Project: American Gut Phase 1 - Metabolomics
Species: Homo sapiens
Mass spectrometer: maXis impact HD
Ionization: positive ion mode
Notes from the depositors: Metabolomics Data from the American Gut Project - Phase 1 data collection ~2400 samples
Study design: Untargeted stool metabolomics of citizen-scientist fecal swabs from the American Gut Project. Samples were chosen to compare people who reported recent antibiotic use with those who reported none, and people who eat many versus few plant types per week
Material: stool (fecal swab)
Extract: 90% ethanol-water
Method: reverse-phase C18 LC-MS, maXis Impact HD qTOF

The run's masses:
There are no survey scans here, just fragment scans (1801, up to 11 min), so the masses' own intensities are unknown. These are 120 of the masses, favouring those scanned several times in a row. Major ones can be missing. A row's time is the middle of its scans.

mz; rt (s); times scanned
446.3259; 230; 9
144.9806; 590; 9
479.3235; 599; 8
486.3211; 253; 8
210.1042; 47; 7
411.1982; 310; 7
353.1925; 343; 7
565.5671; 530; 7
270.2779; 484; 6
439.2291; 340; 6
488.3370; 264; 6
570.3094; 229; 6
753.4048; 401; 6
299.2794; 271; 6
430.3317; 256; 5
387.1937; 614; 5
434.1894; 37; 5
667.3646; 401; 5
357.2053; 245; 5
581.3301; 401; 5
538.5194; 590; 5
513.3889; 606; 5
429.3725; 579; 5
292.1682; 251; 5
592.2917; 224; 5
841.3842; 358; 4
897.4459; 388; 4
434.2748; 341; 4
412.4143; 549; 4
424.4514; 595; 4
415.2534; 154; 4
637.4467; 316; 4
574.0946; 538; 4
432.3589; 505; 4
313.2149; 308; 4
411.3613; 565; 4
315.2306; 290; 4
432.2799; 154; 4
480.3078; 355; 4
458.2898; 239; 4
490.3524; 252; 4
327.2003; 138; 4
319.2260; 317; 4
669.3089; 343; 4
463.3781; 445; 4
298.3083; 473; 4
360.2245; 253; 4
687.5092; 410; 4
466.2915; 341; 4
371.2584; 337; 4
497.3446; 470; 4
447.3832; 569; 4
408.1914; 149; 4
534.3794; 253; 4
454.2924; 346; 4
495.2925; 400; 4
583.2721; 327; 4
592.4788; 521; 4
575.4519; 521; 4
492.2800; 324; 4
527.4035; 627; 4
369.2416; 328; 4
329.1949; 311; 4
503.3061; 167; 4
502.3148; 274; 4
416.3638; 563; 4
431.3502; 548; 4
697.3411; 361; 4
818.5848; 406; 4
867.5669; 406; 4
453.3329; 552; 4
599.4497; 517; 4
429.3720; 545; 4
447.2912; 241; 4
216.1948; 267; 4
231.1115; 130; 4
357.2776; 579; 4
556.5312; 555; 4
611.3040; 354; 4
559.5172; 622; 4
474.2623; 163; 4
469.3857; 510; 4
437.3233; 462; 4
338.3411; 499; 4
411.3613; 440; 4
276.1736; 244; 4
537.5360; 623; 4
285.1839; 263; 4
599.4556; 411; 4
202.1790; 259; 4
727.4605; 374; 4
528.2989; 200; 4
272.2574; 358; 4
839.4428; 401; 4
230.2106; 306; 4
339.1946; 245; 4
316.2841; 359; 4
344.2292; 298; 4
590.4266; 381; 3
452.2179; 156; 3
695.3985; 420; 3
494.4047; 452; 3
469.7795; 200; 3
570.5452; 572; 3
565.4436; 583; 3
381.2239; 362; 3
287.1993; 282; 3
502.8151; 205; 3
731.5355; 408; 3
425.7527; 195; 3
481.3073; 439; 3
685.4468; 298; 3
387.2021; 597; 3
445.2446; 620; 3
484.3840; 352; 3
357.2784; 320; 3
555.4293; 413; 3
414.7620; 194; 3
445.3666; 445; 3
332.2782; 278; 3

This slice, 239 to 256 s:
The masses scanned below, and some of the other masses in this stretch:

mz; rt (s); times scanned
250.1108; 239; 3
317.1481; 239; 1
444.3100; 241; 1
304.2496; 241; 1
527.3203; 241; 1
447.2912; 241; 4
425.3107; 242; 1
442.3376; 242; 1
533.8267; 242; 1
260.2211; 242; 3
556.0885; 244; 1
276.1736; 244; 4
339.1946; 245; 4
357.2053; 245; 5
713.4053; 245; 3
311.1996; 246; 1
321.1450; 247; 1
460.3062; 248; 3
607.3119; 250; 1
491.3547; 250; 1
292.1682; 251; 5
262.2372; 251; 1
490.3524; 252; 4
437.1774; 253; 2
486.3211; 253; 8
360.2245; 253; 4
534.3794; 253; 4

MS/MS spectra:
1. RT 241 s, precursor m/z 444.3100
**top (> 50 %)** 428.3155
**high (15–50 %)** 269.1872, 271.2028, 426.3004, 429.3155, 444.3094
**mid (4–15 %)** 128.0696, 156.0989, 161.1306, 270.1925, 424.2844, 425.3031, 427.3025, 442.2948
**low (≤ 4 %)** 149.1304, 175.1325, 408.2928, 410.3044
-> Ion formula C27H42NO4+; adduct and structure open.

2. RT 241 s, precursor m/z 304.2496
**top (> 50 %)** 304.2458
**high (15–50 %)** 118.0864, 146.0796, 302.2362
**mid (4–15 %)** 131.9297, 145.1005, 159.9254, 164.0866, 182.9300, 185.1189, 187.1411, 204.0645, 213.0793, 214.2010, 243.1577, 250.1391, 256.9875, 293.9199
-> Ion formula probably C16H34NO4+. A better scan would help confirm this.

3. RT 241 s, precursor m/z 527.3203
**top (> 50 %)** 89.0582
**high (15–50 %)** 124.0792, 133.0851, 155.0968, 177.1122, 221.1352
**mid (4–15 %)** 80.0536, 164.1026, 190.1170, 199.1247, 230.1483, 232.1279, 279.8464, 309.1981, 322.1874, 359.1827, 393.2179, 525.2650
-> Ion formula probably C28H47O9+.
Assigned peaks: 221.1352: C10H21O5+; 133.0851: C6H13O3+; 89.0582: C4H9O2+

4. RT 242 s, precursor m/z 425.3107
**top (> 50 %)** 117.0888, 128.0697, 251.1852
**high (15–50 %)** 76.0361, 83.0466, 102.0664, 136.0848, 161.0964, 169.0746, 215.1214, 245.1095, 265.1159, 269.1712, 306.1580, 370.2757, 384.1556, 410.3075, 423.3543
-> Ion formula probably C21H45O8+. A better scan would help confirm this. Some main peaks are unassigned, so the spectrum may be mixed.

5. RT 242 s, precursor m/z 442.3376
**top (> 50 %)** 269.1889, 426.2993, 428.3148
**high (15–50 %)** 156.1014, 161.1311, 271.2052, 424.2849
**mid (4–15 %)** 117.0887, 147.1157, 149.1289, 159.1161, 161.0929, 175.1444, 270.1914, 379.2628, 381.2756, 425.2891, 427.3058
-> Ion formula probably C21H48NO8+. A better scan would help confirm this. Some main peaks are unassigned, so the spectrum may be mixed.

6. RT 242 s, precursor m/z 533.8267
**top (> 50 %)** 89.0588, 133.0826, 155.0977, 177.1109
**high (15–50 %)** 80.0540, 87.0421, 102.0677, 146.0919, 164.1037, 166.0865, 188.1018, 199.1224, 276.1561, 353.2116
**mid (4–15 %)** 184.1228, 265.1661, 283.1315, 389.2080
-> Fragments with one fitting formula: 89.0588 C4H9O2+, 87.0421 C4H7O2+.

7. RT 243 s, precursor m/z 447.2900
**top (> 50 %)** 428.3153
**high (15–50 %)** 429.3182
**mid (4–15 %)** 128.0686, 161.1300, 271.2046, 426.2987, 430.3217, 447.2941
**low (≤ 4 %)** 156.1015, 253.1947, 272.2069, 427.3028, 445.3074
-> Ion formula probably C21H44NaO8+. Another ion of the same compound would help confirm this. Some main peaks are unassigned, so the spectrum may be mixed.

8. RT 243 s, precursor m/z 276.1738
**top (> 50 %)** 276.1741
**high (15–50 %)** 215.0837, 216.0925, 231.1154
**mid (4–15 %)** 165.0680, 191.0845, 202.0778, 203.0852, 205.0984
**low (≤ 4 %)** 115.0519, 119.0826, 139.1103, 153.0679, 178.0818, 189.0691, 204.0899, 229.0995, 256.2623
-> Ion formula C20H22N+; adduct and structure open. Class: Dibenzocycloheptenes.
Assigned peaks: 276.1741: C20H22N+ precursor; 231.1154: C18H15+ (loss of C2H7N); 205.0984: C16H13+ (loss of C4H9N); 203.0852: C16H11+ (loss of C4H11N); 191.0845: C15H11+ (loss of C5H11N); 189.0691: C15H9+ (loss of C5H13N); 165.0680: C13H9+ (loss of C7H13N); 153.0679: C12H9+ (loss of C8H13N)

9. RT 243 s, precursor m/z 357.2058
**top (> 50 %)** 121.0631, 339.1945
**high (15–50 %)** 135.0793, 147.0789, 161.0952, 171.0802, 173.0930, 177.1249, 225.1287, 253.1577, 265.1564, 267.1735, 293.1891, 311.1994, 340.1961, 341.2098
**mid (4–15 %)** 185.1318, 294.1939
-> Ion formula C22H29O4+; adduct and structure open. Class: Steroids and steroid derivatives.
Assigned peaks: 339.1945: C22H27O3+ (loss of H2O); 311.1994: C21H27O2+ (loss of CH2O2); 293.1891: C21H25O+ (loss of CH2O2 + H2O); 267.1735: C19H23O+ (loss of C3H6O3); 265.1564: C19H21O+ (loss of C3H8O3); 253.1577: C18H21O+ (loss of C4H8O3); 185.1318: C14H17+ (loss of C8H12O4); 177.1249: C12H17O+ (loss of C10H12O3); 171.0802: C12H11O+ (loss of C10H18O3); 161.0952: C11H13O+ (loss of C11H16O3); 147.0789: C10H11O+; 135.0793: C9H11O+; 121.0631: C8H9O+

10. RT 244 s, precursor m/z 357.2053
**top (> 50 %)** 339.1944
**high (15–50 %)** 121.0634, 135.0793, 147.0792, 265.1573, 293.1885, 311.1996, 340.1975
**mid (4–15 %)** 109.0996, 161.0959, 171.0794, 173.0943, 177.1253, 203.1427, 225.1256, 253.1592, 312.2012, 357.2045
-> Ion formula C22H29O4+; adduct and structure open. Class: Steroids and steroid derivatives.
Assigned peaks: 357.2045: C22H29O4+ precursor; 339.1944: C22H27O3+ (loss of H2O); 311.1996: C21H27O2+ (loss of CH2O2); 293.1885: C21H25O+ (loss of CH2O2 + H2O); 265.1573: C19H21O+ (loss of C3H8O3); 225.1256: C16H17O+ (loss of C6H12O3); 203.1427: C14H19O+ (loss of C8H10O3); 177.1253: C12H17O+ (loss of C10H12O3); 173.0943: C12H13O+ (loss of C10H16O3); 171.0794: C12H11O+ (loss of C10H18O3); 161.0959: C11H13O+ (loss of C11H16O3); 147.0792: C10H11O+; 135.0793: C9H11O+; 121.0634: C8H9O+; 109.0996: C8H13+

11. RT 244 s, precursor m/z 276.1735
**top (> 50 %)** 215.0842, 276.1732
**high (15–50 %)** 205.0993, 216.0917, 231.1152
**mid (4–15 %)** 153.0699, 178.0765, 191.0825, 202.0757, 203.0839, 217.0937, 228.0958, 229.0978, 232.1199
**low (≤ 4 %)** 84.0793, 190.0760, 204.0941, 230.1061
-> Ion formula C20H22N+; adduct and structure open. Class: Dibenzocycloheptenes.
Assigned peaks: 276.1732: C20H22N+ precursor; 231.1152: C18H15+ (loss of C2H7N); 205.0993: C16H13+ (loss of C4H9N); 203.0839: C16H11+ (loss of C4H11N); 191.0825: C15H11+ (loss of C5H11N); 153.0699: C12H9+ (loss of C8H13N); 84.0793: C5H10N+ (loss of C15H12)

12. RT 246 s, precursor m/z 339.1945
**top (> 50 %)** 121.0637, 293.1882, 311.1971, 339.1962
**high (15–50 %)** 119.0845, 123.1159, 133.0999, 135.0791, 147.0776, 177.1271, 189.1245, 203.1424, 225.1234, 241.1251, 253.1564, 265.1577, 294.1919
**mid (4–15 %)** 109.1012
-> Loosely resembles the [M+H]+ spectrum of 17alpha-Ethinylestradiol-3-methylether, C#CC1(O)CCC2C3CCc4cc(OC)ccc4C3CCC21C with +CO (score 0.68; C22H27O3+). Precursor loses CO to 311.1971, CH2O2 to 293.1882. Fragments with one fitting formula: 133.0999 C10H13+, 123.1159 C9H15+, 119.0845 C9H11+, 109.1012 C8H13+.

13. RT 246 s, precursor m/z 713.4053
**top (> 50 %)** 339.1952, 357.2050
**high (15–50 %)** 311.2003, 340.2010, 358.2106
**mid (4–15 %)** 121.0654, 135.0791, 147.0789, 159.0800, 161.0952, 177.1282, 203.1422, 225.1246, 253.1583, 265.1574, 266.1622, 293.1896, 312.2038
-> Ion formula C44H57O8+; adduct and structure open. Class: Steroids and steroid derivatives.
Assigned peaks: 357.2050: C22H29O4+; 339.1952: C22H27O3+; 311.2003: C21H27O2+; 293.1896: C21H25O+; 265.1574: C19H21O+; 253.1583: C18H21O+; 225.1246: C16H17O+; 203.1422: C14H19O+; 161.0952: C11H13O+; 159.0800: C11H11O+; 147.0789: C10H11O+; 135.0791: C9H11O+

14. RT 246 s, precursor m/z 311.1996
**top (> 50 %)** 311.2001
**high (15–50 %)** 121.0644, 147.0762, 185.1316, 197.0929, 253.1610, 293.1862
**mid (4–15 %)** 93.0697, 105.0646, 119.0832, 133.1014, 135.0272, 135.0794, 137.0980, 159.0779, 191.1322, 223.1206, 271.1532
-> Ion formula C21H27O2+; adduct and structure open. Possibly formed in the source.

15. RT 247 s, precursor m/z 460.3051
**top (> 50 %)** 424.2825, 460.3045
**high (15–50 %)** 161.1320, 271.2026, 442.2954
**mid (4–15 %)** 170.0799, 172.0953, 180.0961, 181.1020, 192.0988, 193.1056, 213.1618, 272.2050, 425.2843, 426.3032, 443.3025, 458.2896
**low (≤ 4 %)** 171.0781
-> Ion formula probably C27H42NO5+.
Assigned peaks: 460.3045: C27H42NO5+ precursor; 424.2825: C27H38NO3+ (loss of 2 H2O); 271.2026: C19H27O+ (loss of C8H15NO4); 213.1618: C16H21+; 193.1056: C8H17O5+; 172.0953: C8H14NO3+; 171.0781: C12H11O+; 170.0799: C8H12NO3+; 161.1320: C12H17+

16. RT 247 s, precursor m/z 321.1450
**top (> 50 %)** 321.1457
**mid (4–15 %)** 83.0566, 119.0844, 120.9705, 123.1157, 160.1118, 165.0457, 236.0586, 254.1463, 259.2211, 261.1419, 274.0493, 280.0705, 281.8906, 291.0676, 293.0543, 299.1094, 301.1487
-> Ion formula C19H22NaO3+; adduct and structure open. Another ion of the same compound would help confirm this.

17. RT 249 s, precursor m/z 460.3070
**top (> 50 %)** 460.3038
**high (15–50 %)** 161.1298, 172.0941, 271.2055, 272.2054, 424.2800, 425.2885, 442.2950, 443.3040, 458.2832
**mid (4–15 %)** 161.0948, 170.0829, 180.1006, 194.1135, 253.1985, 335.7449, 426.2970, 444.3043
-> Ion formula probably C27H42NO5+. A better scan would help confirm this.
Assigned peaks: 460.3038: C27H42NO5+ precursor; 442.2950: C27H40NO4+ (loss of H2O); 424.2800: C27H38NO3+ (loss of 2 H2O); 271.2055: C19H27O+ (loss of C8H15NO4); 180.1006: C10H14NO2+; 172.0941: C8H14NO3+; 161.0948: C11H13O+

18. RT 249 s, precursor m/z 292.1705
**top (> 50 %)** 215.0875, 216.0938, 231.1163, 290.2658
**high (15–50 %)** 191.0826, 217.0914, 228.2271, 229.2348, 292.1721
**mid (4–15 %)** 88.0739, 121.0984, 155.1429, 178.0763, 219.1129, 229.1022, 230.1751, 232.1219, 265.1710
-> Ion formula C20H22NO+; adduct and structure open. A better scan would help confirm this.

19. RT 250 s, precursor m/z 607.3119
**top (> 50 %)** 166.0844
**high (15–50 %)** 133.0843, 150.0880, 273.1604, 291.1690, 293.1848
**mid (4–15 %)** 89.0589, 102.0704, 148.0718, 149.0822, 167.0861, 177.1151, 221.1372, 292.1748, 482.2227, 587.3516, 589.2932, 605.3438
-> Ion formula probably C33H43N4O7+. A better scan would help confirm this.
Assigned peaks: 589.2932: C33H41N4O6+ (loss of H2O); 482.2227: C26H32N3O6+ (loss of C7H11NO); 293.1848: C16H25N2O3+; 291.1690: C16H23N2O3+; 273.1604: C21H21+; 166.0844: C9H12NO2+

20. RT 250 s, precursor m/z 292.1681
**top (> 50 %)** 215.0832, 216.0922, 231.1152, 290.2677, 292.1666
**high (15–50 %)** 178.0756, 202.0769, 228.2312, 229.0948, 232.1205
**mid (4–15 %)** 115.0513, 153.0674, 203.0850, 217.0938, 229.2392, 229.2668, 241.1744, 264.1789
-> Ion formula C20H22NO+; adduct and structure open. Class: Dibenzocycloheptenes.
Assigned peaks: 292.1666: C20H22NO+ precursor; 231.1152: C18H15+ (loss of C2H7NO); 215.0832: C17H11+; 203.0850: C16H11+ (loss of C4H11NO); 153.0674: C12H9+ (loss of C8H13NO)

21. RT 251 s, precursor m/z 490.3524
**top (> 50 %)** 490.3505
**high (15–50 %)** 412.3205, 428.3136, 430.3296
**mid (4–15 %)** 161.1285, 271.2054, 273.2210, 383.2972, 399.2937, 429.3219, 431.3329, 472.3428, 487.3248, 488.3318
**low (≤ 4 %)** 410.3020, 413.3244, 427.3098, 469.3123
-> C29H48NO5+; most likely C29H47NO5 as [M+H]+. No structure assigned. Class: Steroids and steroid derivatives.
Candidates for C29H47NO5 [M+H]+, with the chance of each: 0.10 CC(=O)OC1CC(CO)CNC12OC1CC3C4CCC5CC(O)CCC5(C)C4CCC3(C)C1C2C (in silico); 0.03 CC(=O)OC1CCC2(C)C(CCC3C2CCC2(C)C3CC3OC4(NCC(CO)CC4O)C(C)C32)C1 (in silico); 0.87 none of these
Assigned peaks: 490.3505: C29H48NO5+ precursor; 430.3296: C27H44NO3+ (loss of C2H4O2); 428.3136: C27H42NO3+ (loss of C2H6O2); 412.3205: C27H42NO2+ (loss of C2H6O3); 410.3020: C27H40NO2+; 273.2210: C19H29O+; 271.2054: C19H27O+

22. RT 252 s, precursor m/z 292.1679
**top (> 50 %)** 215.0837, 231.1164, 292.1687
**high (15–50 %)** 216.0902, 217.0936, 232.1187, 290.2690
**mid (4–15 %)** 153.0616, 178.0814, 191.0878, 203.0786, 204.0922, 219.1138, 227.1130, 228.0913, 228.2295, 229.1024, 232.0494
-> Ion formula C20H22NO+; adduct and structure open. Class: Dibenzocycloheptenes.
Assigned peaks: 292.1687: C20H22NO+ precursor; 231.1164: C18H15+ (loss of C2H7NO); 219.1138: C17H15+ (loss of C3H7NO); 215.0837: C17H11+

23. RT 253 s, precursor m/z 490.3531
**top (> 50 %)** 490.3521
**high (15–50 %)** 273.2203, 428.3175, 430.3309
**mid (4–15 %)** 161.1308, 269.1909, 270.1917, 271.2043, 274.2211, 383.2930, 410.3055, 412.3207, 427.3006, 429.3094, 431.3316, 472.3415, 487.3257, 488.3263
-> C29H48NO5+; most likely C29H47NO5 as [M+H]+. No structure assigned. Class: Steroids and steroid derivatives.
Candidates for C29H47NO5 [M+H]+, with the chance of each: 0.10 CC(=O)OC1CC(CO)CNC12OC1CC3C4CCC5CC(O)CCC5(C)C4CCC3(C)C1C2C (in silico); 0.03 CC(=O)OC1CCC2(C)C(CCC3C2CCC2(C)C3CC3OC4(NCC(CO)CC4O)C(C)C32)C1 (in silico); 0.87 none of these
Assigned peaks: 490.3521: C29H48NO5+ precursor; 472.3415: C29H46NO4+ (loss of H2O); 430.3309: C27H44NO3+ (loss of C2H4O2); 412.3207: C27H42NO2+ (loss of C2H6O3); 383.2930: C26H39O2+ (loss of C3H9NO3); 273.2203: C19H29O+; 271.2043: C19H27O+; 161.1308: C12H17+

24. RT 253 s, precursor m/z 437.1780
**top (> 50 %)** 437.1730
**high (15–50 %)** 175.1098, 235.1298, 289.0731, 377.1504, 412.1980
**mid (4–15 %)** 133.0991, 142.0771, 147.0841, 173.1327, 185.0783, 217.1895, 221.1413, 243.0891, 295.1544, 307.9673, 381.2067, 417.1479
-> Ion formula probably C20H30NaO9+. A better scan would help confirm this.

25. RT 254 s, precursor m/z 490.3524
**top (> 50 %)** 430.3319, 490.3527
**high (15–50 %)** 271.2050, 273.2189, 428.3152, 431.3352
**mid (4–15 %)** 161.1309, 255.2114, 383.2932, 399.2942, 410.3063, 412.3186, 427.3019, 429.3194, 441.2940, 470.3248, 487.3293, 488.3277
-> C29H48NO5+; most likely C29H47NO5 as [M+H]+. No structure assigned. Class: Steroids and steroid derivatives.
Candidates for C29H47NO5 [M+H]+, with the chance of each: 0.10 CC(=O)OC1CC(CO)CNC12OC1CC3C4CCC5CC(O)CCC5(C)C4CCC3(C)C1C2C (in silico); 0.03 CC(=O)OC1CCC2(C)C(CCC3C2CCC2(C)C3CC3OC4(NCC(CO)CC4O)C(C)C32)C1 (in silico); 0.87 none of these
Assigned peaks: 490.3527: C29H48NO5+ precursor; 441.2940: C28H41O4+; 428.3152: C27H42NO3+ (loss of C2H6O2); 412.3186: C27H42NO2+ (loss of C2H6O3); 383.2932: C26H39O2+ (loss of C3H9NO3); 273.2189: C19H29O+; 271.2050: C19H27O+; 161.1309: C12H17+

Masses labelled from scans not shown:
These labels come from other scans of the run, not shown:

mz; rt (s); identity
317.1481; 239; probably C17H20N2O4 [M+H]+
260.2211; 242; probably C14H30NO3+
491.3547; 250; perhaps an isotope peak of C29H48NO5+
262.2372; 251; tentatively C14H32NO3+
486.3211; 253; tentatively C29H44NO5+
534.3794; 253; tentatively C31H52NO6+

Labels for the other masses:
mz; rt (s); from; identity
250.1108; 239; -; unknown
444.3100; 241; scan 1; probably C27H42NO4+
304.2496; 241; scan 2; tentatively C16H34NO4+
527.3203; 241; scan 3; tentatively C28H47O9+
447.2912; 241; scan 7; tentatively C21H44NaO8+ (the spectrum may be mixed)
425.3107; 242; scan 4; tentatively C21H45O8+ (the spectrum may be mixed)
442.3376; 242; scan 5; tentatively C21H48NO8+ (the spectrum may be mixed)
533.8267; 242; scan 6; unknown
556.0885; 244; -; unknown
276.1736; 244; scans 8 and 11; C20H22N+
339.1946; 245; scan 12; unknown
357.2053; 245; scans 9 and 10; C22H29O4+
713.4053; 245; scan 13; C44H57O8+
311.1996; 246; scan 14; probably C21H27O2+
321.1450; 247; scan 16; probably C19H22NaO3+
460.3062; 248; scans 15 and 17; tentatively C27H42NO5+
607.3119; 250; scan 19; tentatively C33H43N4O7+
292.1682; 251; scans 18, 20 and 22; probably C20H22NO+
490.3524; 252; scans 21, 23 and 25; probably C29H47NO5 [M+H]+
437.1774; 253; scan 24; tentatively C20H30NaO9+
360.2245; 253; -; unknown